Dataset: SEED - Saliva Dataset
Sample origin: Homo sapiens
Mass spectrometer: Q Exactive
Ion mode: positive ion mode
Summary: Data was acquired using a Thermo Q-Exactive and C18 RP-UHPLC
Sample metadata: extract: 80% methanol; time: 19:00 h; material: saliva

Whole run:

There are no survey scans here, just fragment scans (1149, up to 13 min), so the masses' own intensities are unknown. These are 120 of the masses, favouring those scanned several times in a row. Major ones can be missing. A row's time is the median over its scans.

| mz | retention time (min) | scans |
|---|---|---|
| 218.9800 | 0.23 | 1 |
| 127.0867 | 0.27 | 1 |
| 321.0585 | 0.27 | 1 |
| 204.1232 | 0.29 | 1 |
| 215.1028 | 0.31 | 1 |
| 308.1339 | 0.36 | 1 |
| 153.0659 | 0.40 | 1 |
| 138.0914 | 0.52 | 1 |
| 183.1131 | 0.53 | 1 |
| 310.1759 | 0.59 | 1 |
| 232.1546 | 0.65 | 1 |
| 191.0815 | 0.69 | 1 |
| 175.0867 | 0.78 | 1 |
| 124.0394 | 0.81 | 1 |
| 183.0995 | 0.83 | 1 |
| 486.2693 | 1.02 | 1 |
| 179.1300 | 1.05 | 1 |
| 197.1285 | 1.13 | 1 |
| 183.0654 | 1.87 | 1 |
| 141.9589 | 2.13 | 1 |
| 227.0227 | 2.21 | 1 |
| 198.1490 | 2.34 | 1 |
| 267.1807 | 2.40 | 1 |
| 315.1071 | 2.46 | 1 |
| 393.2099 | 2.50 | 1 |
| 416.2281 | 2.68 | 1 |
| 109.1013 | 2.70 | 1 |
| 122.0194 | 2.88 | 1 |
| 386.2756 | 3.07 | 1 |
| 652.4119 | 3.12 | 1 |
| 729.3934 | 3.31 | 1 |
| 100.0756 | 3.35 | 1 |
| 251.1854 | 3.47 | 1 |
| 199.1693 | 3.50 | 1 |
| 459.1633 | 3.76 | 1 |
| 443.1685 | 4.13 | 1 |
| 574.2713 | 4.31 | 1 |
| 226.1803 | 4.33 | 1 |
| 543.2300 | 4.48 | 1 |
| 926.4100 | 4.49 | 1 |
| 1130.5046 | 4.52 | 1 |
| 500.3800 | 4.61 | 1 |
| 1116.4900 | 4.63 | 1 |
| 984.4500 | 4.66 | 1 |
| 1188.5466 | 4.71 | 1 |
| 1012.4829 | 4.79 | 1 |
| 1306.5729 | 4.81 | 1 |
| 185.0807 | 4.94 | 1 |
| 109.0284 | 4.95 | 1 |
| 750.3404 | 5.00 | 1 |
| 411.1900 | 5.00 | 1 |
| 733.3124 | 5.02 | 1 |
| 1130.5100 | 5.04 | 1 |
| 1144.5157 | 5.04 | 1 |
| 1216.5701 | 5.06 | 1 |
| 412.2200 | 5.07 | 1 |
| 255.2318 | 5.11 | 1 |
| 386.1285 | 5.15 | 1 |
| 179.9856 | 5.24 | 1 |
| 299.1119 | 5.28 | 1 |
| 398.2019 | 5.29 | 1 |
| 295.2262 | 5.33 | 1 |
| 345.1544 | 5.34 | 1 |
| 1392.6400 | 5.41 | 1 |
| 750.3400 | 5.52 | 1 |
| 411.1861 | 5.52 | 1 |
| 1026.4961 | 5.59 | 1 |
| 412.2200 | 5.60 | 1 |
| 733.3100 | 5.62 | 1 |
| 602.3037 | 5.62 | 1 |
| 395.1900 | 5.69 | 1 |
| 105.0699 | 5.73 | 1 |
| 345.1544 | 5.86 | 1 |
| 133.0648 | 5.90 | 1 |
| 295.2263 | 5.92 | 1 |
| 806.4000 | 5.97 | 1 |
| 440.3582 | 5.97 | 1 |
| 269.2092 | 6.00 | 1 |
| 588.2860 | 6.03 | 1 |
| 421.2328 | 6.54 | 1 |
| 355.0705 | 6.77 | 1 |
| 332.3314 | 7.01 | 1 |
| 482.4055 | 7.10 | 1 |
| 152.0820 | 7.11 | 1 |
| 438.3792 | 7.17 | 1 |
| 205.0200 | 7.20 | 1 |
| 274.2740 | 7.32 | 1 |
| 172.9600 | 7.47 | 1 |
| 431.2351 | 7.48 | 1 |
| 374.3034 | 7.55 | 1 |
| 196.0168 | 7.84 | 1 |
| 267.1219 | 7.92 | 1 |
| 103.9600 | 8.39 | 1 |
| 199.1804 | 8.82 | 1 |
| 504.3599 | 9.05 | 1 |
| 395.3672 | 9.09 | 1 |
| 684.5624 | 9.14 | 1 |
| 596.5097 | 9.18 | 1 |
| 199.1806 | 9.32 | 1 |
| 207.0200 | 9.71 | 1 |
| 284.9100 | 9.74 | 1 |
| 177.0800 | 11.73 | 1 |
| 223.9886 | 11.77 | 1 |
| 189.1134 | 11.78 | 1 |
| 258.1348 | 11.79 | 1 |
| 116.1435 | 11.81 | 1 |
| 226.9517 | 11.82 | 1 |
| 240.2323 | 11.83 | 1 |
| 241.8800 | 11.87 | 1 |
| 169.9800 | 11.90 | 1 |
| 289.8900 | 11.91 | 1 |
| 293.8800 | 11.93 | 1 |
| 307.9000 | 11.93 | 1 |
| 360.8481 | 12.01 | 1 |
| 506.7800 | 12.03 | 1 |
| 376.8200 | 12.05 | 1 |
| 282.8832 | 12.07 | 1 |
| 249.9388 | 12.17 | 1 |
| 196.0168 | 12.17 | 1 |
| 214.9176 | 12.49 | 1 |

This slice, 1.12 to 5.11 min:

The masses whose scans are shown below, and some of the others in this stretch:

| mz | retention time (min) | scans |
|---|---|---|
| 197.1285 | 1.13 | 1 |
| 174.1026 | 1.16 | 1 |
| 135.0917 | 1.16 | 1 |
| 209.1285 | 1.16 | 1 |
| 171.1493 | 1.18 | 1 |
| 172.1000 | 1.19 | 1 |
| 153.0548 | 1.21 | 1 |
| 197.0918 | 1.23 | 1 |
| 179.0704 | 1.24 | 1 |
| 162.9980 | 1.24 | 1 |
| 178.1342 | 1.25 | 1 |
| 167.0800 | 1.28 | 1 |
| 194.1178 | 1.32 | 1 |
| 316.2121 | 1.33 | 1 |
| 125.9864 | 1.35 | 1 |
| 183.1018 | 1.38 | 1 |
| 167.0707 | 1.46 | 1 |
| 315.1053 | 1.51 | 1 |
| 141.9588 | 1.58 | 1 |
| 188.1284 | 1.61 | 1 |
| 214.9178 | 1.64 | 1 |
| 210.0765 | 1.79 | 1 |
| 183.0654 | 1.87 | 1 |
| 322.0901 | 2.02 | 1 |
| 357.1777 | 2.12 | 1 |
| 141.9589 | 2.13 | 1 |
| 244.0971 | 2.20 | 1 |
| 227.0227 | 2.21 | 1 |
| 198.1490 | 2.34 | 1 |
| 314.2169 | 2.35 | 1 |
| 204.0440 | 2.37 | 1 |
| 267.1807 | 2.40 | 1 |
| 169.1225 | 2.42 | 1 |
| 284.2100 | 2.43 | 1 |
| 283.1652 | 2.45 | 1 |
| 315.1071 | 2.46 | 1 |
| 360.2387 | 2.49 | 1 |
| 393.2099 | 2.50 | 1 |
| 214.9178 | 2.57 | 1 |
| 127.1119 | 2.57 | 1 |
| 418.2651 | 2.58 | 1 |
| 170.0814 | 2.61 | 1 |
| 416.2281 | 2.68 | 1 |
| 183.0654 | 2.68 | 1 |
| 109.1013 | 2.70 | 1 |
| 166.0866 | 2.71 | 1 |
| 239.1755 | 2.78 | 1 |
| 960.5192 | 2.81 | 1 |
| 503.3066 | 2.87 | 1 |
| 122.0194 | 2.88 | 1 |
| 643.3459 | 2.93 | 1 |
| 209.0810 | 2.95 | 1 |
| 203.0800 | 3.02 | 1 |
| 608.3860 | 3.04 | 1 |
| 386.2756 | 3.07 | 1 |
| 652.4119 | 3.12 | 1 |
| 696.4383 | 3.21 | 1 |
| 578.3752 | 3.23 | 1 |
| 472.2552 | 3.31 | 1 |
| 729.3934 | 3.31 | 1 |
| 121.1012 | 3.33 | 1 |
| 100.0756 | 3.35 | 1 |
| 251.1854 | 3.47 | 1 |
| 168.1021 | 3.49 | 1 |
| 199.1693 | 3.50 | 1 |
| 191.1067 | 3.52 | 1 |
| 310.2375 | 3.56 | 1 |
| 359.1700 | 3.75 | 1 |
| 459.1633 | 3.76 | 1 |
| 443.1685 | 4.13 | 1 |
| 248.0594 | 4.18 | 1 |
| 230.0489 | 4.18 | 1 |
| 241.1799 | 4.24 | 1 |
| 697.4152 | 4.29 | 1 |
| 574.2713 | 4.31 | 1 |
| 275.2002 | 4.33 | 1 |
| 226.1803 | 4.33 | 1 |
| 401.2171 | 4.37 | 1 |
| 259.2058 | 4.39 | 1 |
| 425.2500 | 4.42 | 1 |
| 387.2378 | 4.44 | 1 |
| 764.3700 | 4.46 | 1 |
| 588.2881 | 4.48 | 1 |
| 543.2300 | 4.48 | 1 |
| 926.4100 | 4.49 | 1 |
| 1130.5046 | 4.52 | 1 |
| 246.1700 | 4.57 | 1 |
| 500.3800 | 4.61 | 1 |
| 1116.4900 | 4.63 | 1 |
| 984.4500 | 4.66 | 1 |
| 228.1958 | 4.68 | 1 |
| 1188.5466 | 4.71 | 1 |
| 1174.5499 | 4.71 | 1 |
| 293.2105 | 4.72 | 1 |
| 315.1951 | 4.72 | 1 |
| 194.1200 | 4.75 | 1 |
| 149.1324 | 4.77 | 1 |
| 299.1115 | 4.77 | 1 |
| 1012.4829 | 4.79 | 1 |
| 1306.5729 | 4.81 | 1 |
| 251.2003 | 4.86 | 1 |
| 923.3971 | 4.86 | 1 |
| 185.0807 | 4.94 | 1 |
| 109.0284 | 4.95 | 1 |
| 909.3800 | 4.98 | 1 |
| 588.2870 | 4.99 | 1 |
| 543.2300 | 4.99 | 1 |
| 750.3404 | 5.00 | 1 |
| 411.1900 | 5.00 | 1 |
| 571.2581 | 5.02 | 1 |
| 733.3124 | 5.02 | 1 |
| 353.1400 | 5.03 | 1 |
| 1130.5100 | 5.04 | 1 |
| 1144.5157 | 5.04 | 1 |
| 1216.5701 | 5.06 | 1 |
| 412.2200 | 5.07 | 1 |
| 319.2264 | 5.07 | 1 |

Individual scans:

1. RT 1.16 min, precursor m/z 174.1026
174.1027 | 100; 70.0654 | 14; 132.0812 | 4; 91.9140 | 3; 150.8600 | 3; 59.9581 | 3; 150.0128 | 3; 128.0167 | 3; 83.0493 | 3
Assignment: C10H12N3+; most likely C10H11N3 as [M+H]+. No structure assigned.
Candidates for C10H11N3 [M+H]+, with the chance of each:
  2-(1,5-dimethylimidazol-2-yl)pyridine, Cc1cnc(-c2ccccn2)n1C: 20%
  2-(1-azabicyclo[3.2.1]octan-4-ylidene)propanedinitrile, N#CC(C#N)=C1CCN2CCC1C2: 16%
  4-(4,5-dimethyl-1H-imidazol-2-yl)pyridine, Cc1nc(-c2ccncc2)[nH]c1C: 10%
  3-(1,5-dimethylimidazol-2-yl)pyridine, Cc1cnc(-c2cccnc2)n1C: 4%
  something else: 50%
Peak assignments:
  174.1027 C10H12N3+ precursor
  132.0812 C9H10N+ loss of CH2N2
  70.0654 C4H8N+ loss of C6H4N2

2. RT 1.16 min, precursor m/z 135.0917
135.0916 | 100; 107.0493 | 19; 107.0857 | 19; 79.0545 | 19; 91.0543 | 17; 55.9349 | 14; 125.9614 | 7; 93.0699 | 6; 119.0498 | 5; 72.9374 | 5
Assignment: Ion formula C8H11N2+; adduct and structure open.

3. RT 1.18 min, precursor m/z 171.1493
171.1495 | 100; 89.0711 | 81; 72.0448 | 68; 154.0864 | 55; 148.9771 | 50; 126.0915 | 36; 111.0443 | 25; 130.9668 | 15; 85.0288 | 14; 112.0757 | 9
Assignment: C9H19N2O+; most likely C9H18N2O as [M+H]+. No structure assigned.
Candidates for C9H18N2O [M+H]+, with the chance of each:
  3-Cyclohexyl-1,1-dimethylurea, CN(C)C(=O)NC1CCCCC1: 40%
  something else: 60%
Peak assignments:
  171.1495 C9H19N2O+ precursor
  126.0915 C7H12NO+ loss of C2H7N
  112.0757 C6H10NO+ loss of C3H9N
  89.0711 C3H9N2O+ loss of C6H10
  72.0448 C3H6NO+ loss of C6H13N

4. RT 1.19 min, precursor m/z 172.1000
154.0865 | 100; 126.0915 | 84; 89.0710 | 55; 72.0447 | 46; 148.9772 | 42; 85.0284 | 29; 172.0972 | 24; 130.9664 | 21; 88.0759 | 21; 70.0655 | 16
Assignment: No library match. No confident formula.

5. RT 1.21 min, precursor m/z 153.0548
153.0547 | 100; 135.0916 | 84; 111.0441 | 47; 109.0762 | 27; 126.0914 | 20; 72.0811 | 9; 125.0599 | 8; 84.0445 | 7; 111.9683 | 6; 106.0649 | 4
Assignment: Ion formula C8H9O3+; adduct and structure open.

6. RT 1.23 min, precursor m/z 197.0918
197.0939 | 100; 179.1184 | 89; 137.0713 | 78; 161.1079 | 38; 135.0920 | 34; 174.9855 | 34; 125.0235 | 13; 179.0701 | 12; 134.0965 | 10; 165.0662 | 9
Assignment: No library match. No confident formula. Mass differences fit CH4O to 165.0662, C2H4O2 to 137.0713. Small ions: 137.0713 C7H9N2O+, 135.0920 C8H11N2+, 134.0965 C9H12N+, 125.0235 C6H5O3+.

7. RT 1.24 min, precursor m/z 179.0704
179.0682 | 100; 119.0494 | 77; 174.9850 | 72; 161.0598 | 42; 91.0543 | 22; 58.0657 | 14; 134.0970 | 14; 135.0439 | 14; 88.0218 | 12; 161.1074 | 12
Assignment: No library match. No confident formula. Mass differences fit H2O to 161.0598, C2H4O2 to 119.0494. Small ions: 91.0543 C7H7+, 58.0657 C3H8N+.

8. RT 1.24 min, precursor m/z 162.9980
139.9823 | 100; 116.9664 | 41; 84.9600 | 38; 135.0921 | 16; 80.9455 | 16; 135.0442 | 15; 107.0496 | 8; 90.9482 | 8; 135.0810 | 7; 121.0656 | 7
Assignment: Reads as inorganic or metal-containing ion.

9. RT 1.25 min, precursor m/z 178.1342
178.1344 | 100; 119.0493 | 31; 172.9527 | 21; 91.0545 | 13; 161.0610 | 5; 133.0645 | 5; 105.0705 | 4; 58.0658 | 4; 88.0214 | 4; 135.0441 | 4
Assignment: Ion formula probably C10H16N3+.

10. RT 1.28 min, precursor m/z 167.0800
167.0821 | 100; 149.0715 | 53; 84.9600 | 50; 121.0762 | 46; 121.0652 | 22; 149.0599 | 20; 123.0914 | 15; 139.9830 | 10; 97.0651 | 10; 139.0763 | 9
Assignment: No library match. No confident formula. Mass differences fit CO2 to 123.0914. Small ions: 123.0914 C7H11N2+, 121.0762 C7H9N2+, 121.0652 C8H9O+, 97.0651 C6H9O+.

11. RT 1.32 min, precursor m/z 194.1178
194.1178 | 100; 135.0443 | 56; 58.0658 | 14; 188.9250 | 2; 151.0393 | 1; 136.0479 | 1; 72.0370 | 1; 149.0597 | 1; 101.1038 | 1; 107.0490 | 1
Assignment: [M]+ of C11H16NO2; best candidate, uncertain: (4-carboxyphenyl)methyl-trimethylazanium, C[N+](C)(C)Cc1ccc(C(=O)O)cc1.
Candidates for C11H16NO2 [M]+, with the chance of each:
  (4-carboxyphenyl)methyl-trimethylazanium, C[N+](C)(C)Cc1ccc(C(=O)O)cc1: 57%
  (3-carboxyphenyl)methyl-trimethylazanium, C[N+](C)(C)Cc1cccc(C(=O)O)c1: 6%
  something else: 37%
Peak assignments:
  194.1178 C11H16NO2+ precursor
  135.0443 C8H7O2+ loss of C3H9N
  58.0658 C3H8N+ loss of C8H8O2

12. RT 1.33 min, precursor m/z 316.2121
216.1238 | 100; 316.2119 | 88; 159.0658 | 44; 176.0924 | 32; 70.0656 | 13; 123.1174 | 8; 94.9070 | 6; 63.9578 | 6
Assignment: [M+H]+ of C16H29NO5; best candidate, uncertain: COC(=O)CCC(=O)OCCN1C(C)(C)CC(O)CC1(C)C.
Candidates for C16H29NO5 [M+H]+, with the chance of each:
  COC(=O)CCC(=O)OCCN1C(C)(C)CC(O)CC1(C)C: 63%
  C=C(CC(=O)OC)OOCCN1C(C)(C)CC(O)CC1(C)C: 6%
  COC(=O)CCC(=O)OCCN1C(C)(C)CCC(O)C1(C)C: 3%
  something else: 28%
Peak assignments:
  316.2119 C16H30NO5+ precursor
  216.1238 C10H18NO4+ loss of C6H12O
  176.0924 C7H14NO4+ loss of C9H16O
  159.0658 C7H11O4+ loss of C9H19NO
  123.1174 C9H15+ loss of C7H15NO5
  70.0656 C4H8N+

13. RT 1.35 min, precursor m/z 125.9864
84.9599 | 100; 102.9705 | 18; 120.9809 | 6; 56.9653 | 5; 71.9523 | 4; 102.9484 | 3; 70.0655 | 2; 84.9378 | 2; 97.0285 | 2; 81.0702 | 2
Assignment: Likely calcium adduct ion: CaC3H4NO2+.

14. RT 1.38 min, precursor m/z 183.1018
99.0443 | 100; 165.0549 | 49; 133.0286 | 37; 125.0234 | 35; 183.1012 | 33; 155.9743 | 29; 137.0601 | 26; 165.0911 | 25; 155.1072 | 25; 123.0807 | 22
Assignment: C10H15O3+; most likely C10H14O3 as [M+H]+. No structure assigned.
Peak assignments:
  183.1012 C10H15O3+ precursor
  165.0911 C10H13O2+ loss of H2O
  155.1072 C9H15O2+ loss of CO
  137.0601 C8H9O2+ loss of C2H6O
  125.0234 C6H5O3+ loss of C4H10
  123.0807 C8H11O+ loss of C2H4O2
  99.0443 C5H7O2+ loss of C5H8O

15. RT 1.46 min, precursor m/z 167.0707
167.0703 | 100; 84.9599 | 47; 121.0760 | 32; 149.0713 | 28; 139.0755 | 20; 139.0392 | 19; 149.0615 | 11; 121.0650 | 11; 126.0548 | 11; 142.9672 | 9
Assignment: C9H11O3+; most likely C9H10O3 as [M+H]+. No structure assigned.

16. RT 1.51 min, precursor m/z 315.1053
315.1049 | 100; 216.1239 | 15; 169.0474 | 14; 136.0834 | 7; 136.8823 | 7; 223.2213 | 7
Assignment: Ion formula probably C12H20NaO8+.

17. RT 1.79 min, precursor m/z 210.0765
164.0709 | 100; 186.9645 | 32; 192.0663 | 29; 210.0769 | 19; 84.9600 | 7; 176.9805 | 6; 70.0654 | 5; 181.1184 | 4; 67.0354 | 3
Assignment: C10H12NO4+; most likely C10H11NO4 as [M+H]+. No structure assigned.
Peak assignments:
  210.0769 C10H12NO4+ precursor
  192.0663 C10H10NO3+ loss of H2O
  164.0709 C9H10NO2+ loss of CH2O2
  70.0654 C4H8N+ loss of C6H4O4

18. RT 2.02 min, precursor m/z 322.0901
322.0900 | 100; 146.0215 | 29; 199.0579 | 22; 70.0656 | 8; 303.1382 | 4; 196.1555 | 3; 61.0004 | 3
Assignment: C13H17NNaO7+; most likely C13H17NO7 as [M+Na]+. No structure assigned.
Candidates for C13H17NO7 [M+Na]+, with the chance of each:
  COC1C(O)C(O)C(O)C(O)C1OC(=O)c1cccnc1: 21%
  COC1OC(COC(=O)c2ccccn2)C(O)C(O)C1O: 13%
  COC1OC(COC(=O)c2cccnc2)C(O)C(O)C1O (in silico): 13%
  something else: 53%
Peak assignments:
  322.0900 C13H17NNaO7+ precursor
  199.0579 C7H12NaO5+ loss of C6H5NO2
  146.0215 C6H5NNaO2+ loss of C7H12O5
  70.0656 C4H8N+

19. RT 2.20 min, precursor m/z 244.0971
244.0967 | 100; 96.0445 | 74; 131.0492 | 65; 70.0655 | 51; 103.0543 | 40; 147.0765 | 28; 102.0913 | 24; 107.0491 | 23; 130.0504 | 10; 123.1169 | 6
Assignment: Ion formula probably C14H14NO3+.
Peak assignments:
  244.0967 C14H14NO3+ precursor
  131.0492 C9H7O+ loss of C5H7NO2
  130.0504 C5H8NO3+ loss of C9H6
  107.0491 C7H7O+ loss of C7H7NO2
  103.0543 C8H7+ loss of C6H7NO3
  96.0445 C5H6NO+ loss of C9H8O2
  70.0655 C4H8N+ loss of C10H6O3

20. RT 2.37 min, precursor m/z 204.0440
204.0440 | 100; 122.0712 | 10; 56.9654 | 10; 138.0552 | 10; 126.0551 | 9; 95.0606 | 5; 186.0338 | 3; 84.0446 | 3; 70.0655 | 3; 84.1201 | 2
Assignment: Ion formula C6H10N3O3S+; adduct and structure open. This ion alone may not settle the call.
Peak assignments:
  204.0440 C6H10N3O3S+ precursor
  186.0338 C6H8N3O2S+ loss of H2O
  126.0551 C6H8NO2+ loss of H2N2OS
  122.0712 C6H8N3+ loss of H2O3S
  95.0606 C5H7N2+ loss of CH3NO3S
  84.0446 C4H6NO+ loss of C2H4N2O2S
  70.0655 C4H8N+ loss of C2H2N2O3S

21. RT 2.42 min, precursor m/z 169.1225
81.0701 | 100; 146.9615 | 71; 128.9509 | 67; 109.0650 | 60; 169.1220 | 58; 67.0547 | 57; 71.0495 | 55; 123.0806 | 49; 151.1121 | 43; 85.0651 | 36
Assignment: Ion formula C10H17O2+; adduct and structure open.
Peak assignments:
  169.1220 C10H17O2+ precursor
  151.1121 C10H15O+ loss of H2O
  123.0806 C8H11O+ loss of C2H6O
  109.0650 C7H9O+ loss of C3H8O
  85.0651 C5H9O+ loss of C5H8O
  81.0701 C6H9+ loss of C4H8O2
  71.0495 C4H7O+ loss of C6H10O
  67.0547 C5H7+ loss of C5H10O2

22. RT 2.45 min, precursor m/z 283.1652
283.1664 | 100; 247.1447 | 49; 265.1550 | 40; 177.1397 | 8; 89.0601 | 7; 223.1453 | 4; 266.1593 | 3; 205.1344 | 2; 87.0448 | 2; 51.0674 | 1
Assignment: C14H23N2O4+; most likely C14H22N2O4 as [M+H]+. No structure assigned.
Peak assignments:
  283.1664 C14H23N2O4+ precursor
  265.1550 C14H21N2O3+ loss of H2O
  247.1447 C14H19N2O2+ loss of 2 H2O
  223.1453 C12H19N2O2+ loss of C2H4O2
  205.1344 C12H17N2O+ loss of C2H6O3
  177.1397 C11H17N2+ loss of C3H6O4

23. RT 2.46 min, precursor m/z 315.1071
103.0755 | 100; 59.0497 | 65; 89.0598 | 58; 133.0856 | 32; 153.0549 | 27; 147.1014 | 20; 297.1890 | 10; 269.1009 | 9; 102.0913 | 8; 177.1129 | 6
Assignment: Ion formula probably C14H19O8+.
Peak assignments:
  269.1009 C13H17O6+ loss of CH2O2
  153.0549 C8H9O3+ loss of C6H10O5
  147.1014 C7H15O3+ loss of C7H4O5
  133.0856 C6H13O3+ loss of C8H6O5
  103.0755 C5H11O2+
  89.0598 C4H9O2+
  59.0497 C3H7O+

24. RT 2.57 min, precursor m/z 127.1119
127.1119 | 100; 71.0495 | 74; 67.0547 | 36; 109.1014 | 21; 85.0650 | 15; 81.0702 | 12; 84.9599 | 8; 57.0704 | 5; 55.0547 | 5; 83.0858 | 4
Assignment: C8H15O+; most likely C8H14O as [M+H]+. No structure assigned.
Peak assignments:
  127.1119 C8H15O+ precursor
  109.1014 C8H13+ loss of H2O
  85.0650 C5H9O+ loss of C3H6
  83.0858 C6H11+ loss of C2H4O
  81.0702 C6H9+ loss of C2H6O
  71.0495 C4H7O+ loss of C4H8
  67.0547 C5H7+ loss of C3H8O
  57.0704 C4H9+ loss of C4H6O
  55.0547 C4H7+ loss of C4H8O

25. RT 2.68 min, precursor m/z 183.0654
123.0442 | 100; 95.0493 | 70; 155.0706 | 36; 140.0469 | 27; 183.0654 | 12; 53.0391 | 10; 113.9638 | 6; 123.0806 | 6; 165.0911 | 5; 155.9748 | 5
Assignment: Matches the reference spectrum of Syringaldehyde. Formula C9H10O4, ion [M+H]+, structure COc1cc(C=O)cc(OC)c1O. Belongs to Phenols.
Peak assignments:
  183.0654 C9H11O4+ precursor
  155.0706 C8H11O3+ loss of CO
  140.0469 C7H8O3+•
  123.0442 C7H7O2+ loss of C2H4O2
  95.0493 C6H7O+ loss of C3H4O3
  53.0391 C4H5+ loss of C5H6O4

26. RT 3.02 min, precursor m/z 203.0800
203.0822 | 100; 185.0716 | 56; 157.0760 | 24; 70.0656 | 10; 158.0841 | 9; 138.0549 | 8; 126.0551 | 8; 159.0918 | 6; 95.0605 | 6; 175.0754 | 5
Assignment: C11H11N2O2+; most likely C11H10N2O2 as [M+H]+. No structure assigned.
Candidates for C11H10N2O2 [M+H]+, with the chance of each:
  Vasicinone, O=c1c2ccccc2nc2n1CCC2O: 22%
  something else: 78%
Peak assignments:
  203.0822 C11H11N2O2+ precursor
  185.0716 C11H9N2O+ loss of H2O
  159.0918 C10H11N2+ loss of CO2
  158.0841 C10H10N2+•
  157.0760 C10H9N2+ loss of CH2O2
  138.0549 C7H8NO2+ loss of C4H3N
  126.0551 C6H8NO2+ loss of C5H3N
  95.0605 C5H7N2+ loss of C6H4O2

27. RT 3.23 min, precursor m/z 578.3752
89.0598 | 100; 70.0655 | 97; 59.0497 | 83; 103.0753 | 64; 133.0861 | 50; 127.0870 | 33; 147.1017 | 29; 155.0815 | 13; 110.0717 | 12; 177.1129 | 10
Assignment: Ion formula C25H56NO13+; adduct and structure open. Class: Organooxygen compounds.
Peak assignments:
  177.1129 C8H17O4+
  147.1017 C7H15O3+
  133.0861 C6H13O3+
  103.0753 C5H11O2+
  89.0598 C4H9O2+
  59.0497 C3H7O+

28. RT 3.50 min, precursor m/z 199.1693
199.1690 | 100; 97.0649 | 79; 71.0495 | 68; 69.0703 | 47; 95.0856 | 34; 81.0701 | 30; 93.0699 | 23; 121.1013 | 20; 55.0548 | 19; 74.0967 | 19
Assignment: Ion formula C12H23O2+; adduct and structure open.
Peak assignments:
  199.1690 C12H23O2+ precursor
  121.1013 C9H13+
  97.0649 C6H9O+ loss of C6H14O
  95.0856 C7H11+ loss of C5H12O2
  93.0699 C7H9+
  81.0701 C6H9+ loss of C6H14O2
  71.0495 C4H7O+ loss of C8H16O
  69.0703 C5H9+ loss of C7H14O2
  55.0548 C4H7+ loss of C8H16O2

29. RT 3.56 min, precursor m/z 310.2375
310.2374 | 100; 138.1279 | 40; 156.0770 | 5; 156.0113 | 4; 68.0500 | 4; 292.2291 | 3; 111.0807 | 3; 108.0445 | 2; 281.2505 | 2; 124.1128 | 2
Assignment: Ion formula C18H32NO3+; adduct and structure open.
Peak assignments:
  310.2374 C18H32NO3+ precursor
  138.1279 C9H16N+ loss of C9H16O3
  124.1128 C8H14N+ loss of C10H18O3
  111.0807 C7H11O+ loss of C11H21NO2
  108.0445 C6H6NO+
  68.0500 C4H6N+

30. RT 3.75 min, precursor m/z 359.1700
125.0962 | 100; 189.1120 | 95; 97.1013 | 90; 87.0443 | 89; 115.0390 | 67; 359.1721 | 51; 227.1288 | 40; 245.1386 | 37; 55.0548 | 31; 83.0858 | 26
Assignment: Ion formula probably C17H27O8+.
Peak assignments:
  359.1721 C17H27O8+ precursor
  245.1386 C12H21O5+ loss of C5H6O3
  227.1288 C12H19O4+ loss of C5H8O4
  189.1120 C9H17O4+ loss of C8H10O4
  125.0962 C8H13O+
  115.0390 C5H7O3+
  97.1013 C7H13+
  87.0443 C4H7O2+
  83.0858 C6H11+
  55.0548 C4H7+

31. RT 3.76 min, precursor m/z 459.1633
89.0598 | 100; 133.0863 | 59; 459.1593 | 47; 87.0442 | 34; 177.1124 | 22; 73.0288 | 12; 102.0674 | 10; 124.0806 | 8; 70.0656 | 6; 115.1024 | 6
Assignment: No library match. No confident formula. Small ions: 133.0863 C6H13O3+, 89.0598 C4H9O2+, 87.0442 C4H7O2+, 73.0288 C3H5O2+, 70.0656 C4H8N+.

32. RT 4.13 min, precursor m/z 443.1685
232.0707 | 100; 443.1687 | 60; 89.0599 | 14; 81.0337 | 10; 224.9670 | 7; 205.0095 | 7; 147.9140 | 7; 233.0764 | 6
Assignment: Ion formula probably C22H28NaO8+.
Peak assignments:
  443.1687 C22H28NaO8+ precursor
  232.0707 C11H13NaO4+•
  89.0599 C4H9O2+
  81.0337 C5H5O+

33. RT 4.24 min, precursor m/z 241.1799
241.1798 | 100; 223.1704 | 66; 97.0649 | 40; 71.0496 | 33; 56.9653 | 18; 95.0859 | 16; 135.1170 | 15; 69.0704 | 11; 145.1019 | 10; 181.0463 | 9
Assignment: Ion formula C14H25O3+; adduct and structure open.
Peak assignments:
  241.1798 C14H25O3+ precursor
  223.1704 C14H23O2+ loss of H2O
  145.1019 C11H13+
  135.1170 C10H15+ loss of C4H10O3
  97.0649 C6H9O+ loss of C8H16O2
  95.0859 C7H11+ loss of C7H14O3
  71.0496 C4H7O+ loss of C10H18O2
  69.0704 C5H9+ loss of C9H16O3

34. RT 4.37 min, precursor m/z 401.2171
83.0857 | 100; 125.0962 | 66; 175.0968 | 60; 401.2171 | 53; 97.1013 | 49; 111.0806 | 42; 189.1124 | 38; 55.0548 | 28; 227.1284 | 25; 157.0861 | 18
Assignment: Ion formula probably C20H33O8+.
Peak assignments:
  401.2171 C20H33O8+ precursor
  227.1284 C12H19O4+ loss of C8H14O4
  189.1124 C9H17O4+
  175.0968 C8H15O4+
  157.0861 C8H13O3+
  125.0962 C8H13O+
  111.0806 C7H11O+
  97.1013 C7H13+
  83.0857 C6H11+
  55.0548 C4H7+

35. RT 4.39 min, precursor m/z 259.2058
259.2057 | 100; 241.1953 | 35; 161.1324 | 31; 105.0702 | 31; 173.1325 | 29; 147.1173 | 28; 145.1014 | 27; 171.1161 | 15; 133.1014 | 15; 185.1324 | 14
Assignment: Ion formula C18H27O+; adduct and structure open. Class: Fatty Acyls.
Peak assignments:
  259.2057 C18H27O+ precursor
  241.1953 C18H25+ loss of H2O
  185.1324 C14H17+ loss of C4H10O
  173.1325 C13H17+ loss of C5H10O
  171.1161 C13H15+ loss of C5H12O
  161.1324 C12H17+ loss of C6H10O
  147.1173 C11H15+ loss of C7H12O
  145.1014 C11H13+ loss of C7H14O
  133.1014 C10H13+ loss of C8H14O
  105.0702 C8H9+ loss of C10H18O

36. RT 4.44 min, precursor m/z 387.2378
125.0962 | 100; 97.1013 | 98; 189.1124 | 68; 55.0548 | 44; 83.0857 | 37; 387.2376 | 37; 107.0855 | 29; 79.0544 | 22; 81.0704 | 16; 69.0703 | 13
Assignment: Ion formula C20H35O7+; adduct and structure open.
Peak assignments:
  387.2376 C20H35O7+ precursor
  189.1124 C9H17O4+ loss of C11H18O3
  125.0962 C8H13O+
  107.0855 C8H11+
  97.1013 C7H13+
  83.0857 C6H11+
  81.0704 C6H9+
  79.0544 C6H7+
  69.0703 C5H9+
  55.0548 C4H7+

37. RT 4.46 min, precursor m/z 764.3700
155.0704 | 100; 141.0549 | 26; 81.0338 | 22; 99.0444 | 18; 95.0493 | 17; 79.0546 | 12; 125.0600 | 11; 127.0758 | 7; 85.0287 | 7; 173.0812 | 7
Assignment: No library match. No confident formula. Small ions: 141.0549 C7H9O3+, 127.0758 C7H11O2+, 125.0600 C7H9O2+, 99.0444 C5H7O2+, 95.0493 C6H7O+, 85.0287 C4H5O2+, 81.0338 C5H5O+, 79.0546 C6H7+.

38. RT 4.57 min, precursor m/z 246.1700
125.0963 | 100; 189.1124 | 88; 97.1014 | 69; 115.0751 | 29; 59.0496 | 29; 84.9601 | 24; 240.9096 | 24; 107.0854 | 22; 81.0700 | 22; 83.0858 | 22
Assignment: C12H24NO4+; most likely C12H20O4 as [M+NH4]+. No structure assigned.
Peak assignments:
  189.1124 C9H17O4+ loss of C3H7N
  125.0963 C8H13O+ loss of C4H11NO3
  115.0751 C6H11O2+ loss of C6H13NO2
  107.0854 C8H11+
  97.1014 C7H13+ loss of C5H11NO4
  83.0858 C6H11+ loss of C6H13NO4
  81.0700 C6H9+ loss of C6H15NO4
  59.0496 C3H7O+ loss of C9H17NO3

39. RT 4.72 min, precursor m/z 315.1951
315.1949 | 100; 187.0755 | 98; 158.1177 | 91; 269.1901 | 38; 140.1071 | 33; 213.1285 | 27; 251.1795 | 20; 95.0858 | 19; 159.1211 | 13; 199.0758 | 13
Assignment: Ion formula C20H27O3+; adduct and structure open.
Peak assignments:
  315.1949 C20H27O3+ precursor
  269.1901 C19H25O+ loss of CH2O2
  251.1795 C19H23+ loss of CH2O2 + H2O
  213.1285 C15H17O+ loss of C5H10O2
  199.0758 C13H11O2+ loss of C7H16O
  187.0755 C12H11O2+ loss of C8H16O
  95.0858 C7H11+

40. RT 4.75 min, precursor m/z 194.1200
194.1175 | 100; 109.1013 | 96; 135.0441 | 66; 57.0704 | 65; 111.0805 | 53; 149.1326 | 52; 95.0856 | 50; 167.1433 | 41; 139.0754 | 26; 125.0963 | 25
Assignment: C11H16NO2+; most likely C11H15NO2 as [M+H]+. No structure assigned.
Peak assignments:
  194.1175 C11H16NO2+ precursor
  139.0754 C8H11O2+ loss of C3H5N
  135.0441 C8H7O2+ loss of C3H9N
  125.0963 C8H13O+ loss of C3H3NO
  111.0805 C7H11O+ loss of C4H5NO
  109.1013 C8H13+ loss of C3H3NO2
  95.0856 C7H11+ loss of C4H5NO2
  57.0704 C4H9+ loss of C7H7NO2

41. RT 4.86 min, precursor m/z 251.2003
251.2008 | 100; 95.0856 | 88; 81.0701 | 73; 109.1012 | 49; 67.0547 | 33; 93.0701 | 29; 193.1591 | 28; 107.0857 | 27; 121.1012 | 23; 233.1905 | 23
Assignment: Ion formula C16H27O2+; adduct and structure open. Class: Fatty Acyls.
Peak assignments:
  251.2008 C16H27O2+ precursor
  233.1905 C16H25O+ loss of H2O
  193.1591 C13H21O+ loss of C3H6O
  121.1012 C9H13+ loss of C7H14O2
  109.1012 C8H13+ loss of C8H14O2
  107.0857 C8H11+ loss of C8H16O2
  95.0856 C7H11+ loss of C9H16O2
  93.0701 C7H9+ loss of C9H18O2
  81.0701 C6H9+ loss of C10H18O2
  67.0547 C5H7+ loss of C11H20O2

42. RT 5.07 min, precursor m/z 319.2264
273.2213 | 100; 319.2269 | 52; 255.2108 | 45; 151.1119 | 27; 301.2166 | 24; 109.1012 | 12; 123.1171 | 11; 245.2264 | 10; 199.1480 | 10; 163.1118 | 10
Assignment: Level 3: related to the [M+H-H2O]+ ion of 7-hydroxy-1,4a-dimethyl-9-oxo-7-propan-2-yl-2,3,4,4b,5,6,10,10a-octahydrophenanthrene-1-carboxylic acid, CC(C)C1(O)C=C2C(=O)CC3C(C)(C(=O)O)CCCC3(C)C2CC1, with +H2 (+2.0157 Da). Ion formula C20H31O3+. Likely change: two more hydrogens (a reduced form). The formula is firmer than the structure.
Peak assignments:
  319.2269 C20H31O3+ precursor
  301.2166 C20H29O2+ loss of H2O
  273.2213 C19H29O+ loss of CH2O2
  255.2108 C19H27+ loss of CH2O2 + H2O
  245.2264 C18H29+ loss of C2H2O3
  199.1480 C15H19+ loss of C5H12O3
  163.1118 C11H15O+ loss of C9H16O2
  151.1119 C10H15O+ loss of C10H16O2
  123.1171 C9H15+ loss of C11H16O3
  109.1012 C8H13+

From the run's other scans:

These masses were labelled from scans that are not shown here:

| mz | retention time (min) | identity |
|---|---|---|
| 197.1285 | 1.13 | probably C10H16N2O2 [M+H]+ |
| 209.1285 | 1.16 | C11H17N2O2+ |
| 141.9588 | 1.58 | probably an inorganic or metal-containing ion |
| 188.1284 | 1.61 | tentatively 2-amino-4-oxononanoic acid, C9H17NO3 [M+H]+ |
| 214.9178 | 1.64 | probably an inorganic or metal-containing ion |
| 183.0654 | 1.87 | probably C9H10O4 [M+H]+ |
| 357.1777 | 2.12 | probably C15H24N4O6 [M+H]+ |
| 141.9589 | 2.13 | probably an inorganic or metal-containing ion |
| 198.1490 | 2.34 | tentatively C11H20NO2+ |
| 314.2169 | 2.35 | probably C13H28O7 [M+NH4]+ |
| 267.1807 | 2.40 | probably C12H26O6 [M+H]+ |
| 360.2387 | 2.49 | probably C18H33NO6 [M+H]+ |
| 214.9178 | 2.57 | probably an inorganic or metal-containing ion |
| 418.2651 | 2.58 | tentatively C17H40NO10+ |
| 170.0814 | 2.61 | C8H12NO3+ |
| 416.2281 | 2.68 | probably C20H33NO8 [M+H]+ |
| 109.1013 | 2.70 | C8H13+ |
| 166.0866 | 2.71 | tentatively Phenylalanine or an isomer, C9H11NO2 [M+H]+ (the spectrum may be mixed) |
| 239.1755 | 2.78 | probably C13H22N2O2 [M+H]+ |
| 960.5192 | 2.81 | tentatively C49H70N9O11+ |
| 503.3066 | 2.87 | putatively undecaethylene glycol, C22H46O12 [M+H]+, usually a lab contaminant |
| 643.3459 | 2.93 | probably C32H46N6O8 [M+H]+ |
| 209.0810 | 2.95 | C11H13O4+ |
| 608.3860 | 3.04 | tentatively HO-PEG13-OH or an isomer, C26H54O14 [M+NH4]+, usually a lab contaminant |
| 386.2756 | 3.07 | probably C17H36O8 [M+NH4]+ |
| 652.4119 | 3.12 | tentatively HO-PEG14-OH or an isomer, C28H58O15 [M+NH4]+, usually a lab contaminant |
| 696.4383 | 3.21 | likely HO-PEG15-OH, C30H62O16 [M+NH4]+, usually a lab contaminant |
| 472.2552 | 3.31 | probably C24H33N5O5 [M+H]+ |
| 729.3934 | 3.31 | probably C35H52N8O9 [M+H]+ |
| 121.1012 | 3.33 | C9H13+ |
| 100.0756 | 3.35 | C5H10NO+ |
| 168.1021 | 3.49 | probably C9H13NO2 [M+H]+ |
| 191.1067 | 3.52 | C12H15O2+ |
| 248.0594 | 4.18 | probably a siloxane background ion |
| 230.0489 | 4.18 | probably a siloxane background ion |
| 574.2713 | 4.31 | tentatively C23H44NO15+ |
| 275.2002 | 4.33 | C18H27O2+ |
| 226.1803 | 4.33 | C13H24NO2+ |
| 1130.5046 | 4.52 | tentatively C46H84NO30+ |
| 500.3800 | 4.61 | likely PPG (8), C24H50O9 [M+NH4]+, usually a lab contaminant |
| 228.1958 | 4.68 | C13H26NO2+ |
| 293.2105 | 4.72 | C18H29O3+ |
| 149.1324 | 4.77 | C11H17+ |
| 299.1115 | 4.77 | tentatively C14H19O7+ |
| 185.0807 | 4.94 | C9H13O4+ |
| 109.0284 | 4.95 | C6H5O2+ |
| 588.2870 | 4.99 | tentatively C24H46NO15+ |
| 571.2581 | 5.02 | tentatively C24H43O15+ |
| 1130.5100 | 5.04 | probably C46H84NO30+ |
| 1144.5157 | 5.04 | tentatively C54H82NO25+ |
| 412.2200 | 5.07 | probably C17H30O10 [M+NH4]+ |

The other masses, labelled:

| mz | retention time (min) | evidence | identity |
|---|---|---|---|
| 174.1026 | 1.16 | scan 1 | probably C10H11N3 [M+H]+ |
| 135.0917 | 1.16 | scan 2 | probably C8H11N2+ |
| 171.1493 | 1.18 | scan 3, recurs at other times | probably C9H18N2O [M+H]+ (perhaps background, or a peak's tail) |
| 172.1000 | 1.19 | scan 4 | unknown |
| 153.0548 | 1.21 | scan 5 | probably C8H9O3+ |
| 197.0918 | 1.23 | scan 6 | unknown |
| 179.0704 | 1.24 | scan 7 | unknown |
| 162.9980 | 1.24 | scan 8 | probably an inorganic or metal-containing ion |
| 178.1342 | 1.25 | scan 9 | tentatively C10H16N3+ |
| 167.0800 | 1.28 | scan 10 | unknown |
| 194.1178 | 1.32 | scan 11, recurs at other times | tentatively (4-carboxyphenyl)methyl-trimethylazanium, C11H16NO2 [M]+, usually a lab contaminant (perhaps background, or a peak's tail) |
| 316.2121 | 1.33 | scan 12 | tentatively COC(=O)CCC(=O)OCCN1C(C)(C)CC(O)CC1(C)C, C16H29NO5 [M+H]+, usually a lab contaminant |
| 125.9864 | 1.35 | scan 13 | probably a calcium adduct ion |
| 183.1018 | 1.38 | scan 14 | probably C10H14O3 [M+H]+ |
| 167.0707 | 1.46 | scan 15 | probably C9H10O3 [M+H]+ |
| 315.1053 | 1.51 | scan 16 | tentatively C12H20NaO8+ |
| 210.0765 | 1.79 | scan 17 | probably C10H11NO4 [M+H]+ |
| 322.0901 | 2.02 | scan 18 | probably C13H17NO7 [M+Na]+ |
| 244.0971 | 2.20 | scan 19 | tentatively C14H14NO3+ |
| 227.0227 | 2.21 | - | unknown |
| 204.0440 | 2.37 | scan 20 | probably C6H10N3O3S+ |
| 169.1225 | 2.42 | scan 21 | C10H17O2+ |
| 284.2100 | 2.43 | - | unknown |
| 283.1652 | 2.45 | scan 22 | probably C14H22N2O4 [M+H]+ |
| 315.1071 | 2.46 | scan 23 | tentatively C14H19O8+ |
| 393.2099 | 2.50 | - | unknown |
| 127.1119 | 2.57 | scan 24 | probably C8H14O [M+H]+ |
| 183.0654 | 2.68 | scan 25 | putatively Syringaldehyde, C9H10O4 [M+H]+ |
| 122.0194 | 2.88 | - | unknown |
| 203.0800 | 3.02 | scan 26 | probably C11H10N2O2 [M+H]+ |
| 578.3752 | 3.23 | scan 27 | C25H56NO13+ |
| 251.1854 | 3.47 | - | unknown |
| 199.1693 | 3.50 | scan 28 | C12H23O2+ |
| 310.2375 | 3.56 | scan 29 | C18H32NO3+ |
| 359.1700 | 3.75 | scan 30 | tentatively C17H27O8+ |
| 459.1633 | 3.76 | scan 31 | unknown |
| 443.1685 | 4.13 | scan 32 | tentatively C22H28NaO8+ |
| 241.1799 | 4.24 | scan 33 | C14H25O3+ |
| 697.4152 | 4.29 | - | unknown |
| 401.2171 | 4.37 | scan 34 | tentatively C20H33O8+ |
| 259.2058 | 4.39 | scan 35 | C18H27O+ |
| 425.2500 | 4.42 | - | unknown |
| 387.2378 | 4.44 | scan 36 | C20H35O7+ |
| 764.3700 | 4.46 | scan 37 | unknown |
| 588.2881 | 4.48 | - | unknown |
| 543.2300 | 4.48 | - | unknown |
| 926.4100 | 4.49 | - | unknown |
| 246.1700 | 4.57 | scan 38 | probably C12H20O4 [M+NH4]+ |
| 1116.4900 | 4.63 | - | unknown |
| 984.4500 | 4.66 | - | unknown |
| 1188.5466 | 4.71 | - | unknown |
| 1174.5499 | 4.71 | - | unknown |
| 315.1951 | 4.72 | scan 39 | C20H27O3+ |
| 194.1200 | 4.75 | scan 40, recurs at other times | probably C11H15NO2 [M+H]+ (perhaps background, or a peak's tail) |
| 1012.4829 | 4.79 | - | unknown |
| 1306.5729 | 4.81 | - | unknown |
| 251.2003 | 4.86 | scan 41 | C16H27O2+ |
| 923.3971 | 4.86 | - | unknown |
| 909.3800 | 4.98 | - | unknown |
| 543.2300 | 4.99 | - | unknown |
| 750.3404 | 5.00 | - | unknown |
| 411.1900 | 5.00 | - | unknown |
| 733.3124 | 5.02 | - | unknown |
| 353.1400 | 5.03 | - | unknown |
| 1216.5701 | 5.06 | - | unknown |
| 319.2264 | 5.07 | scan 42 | C20H31O3+ |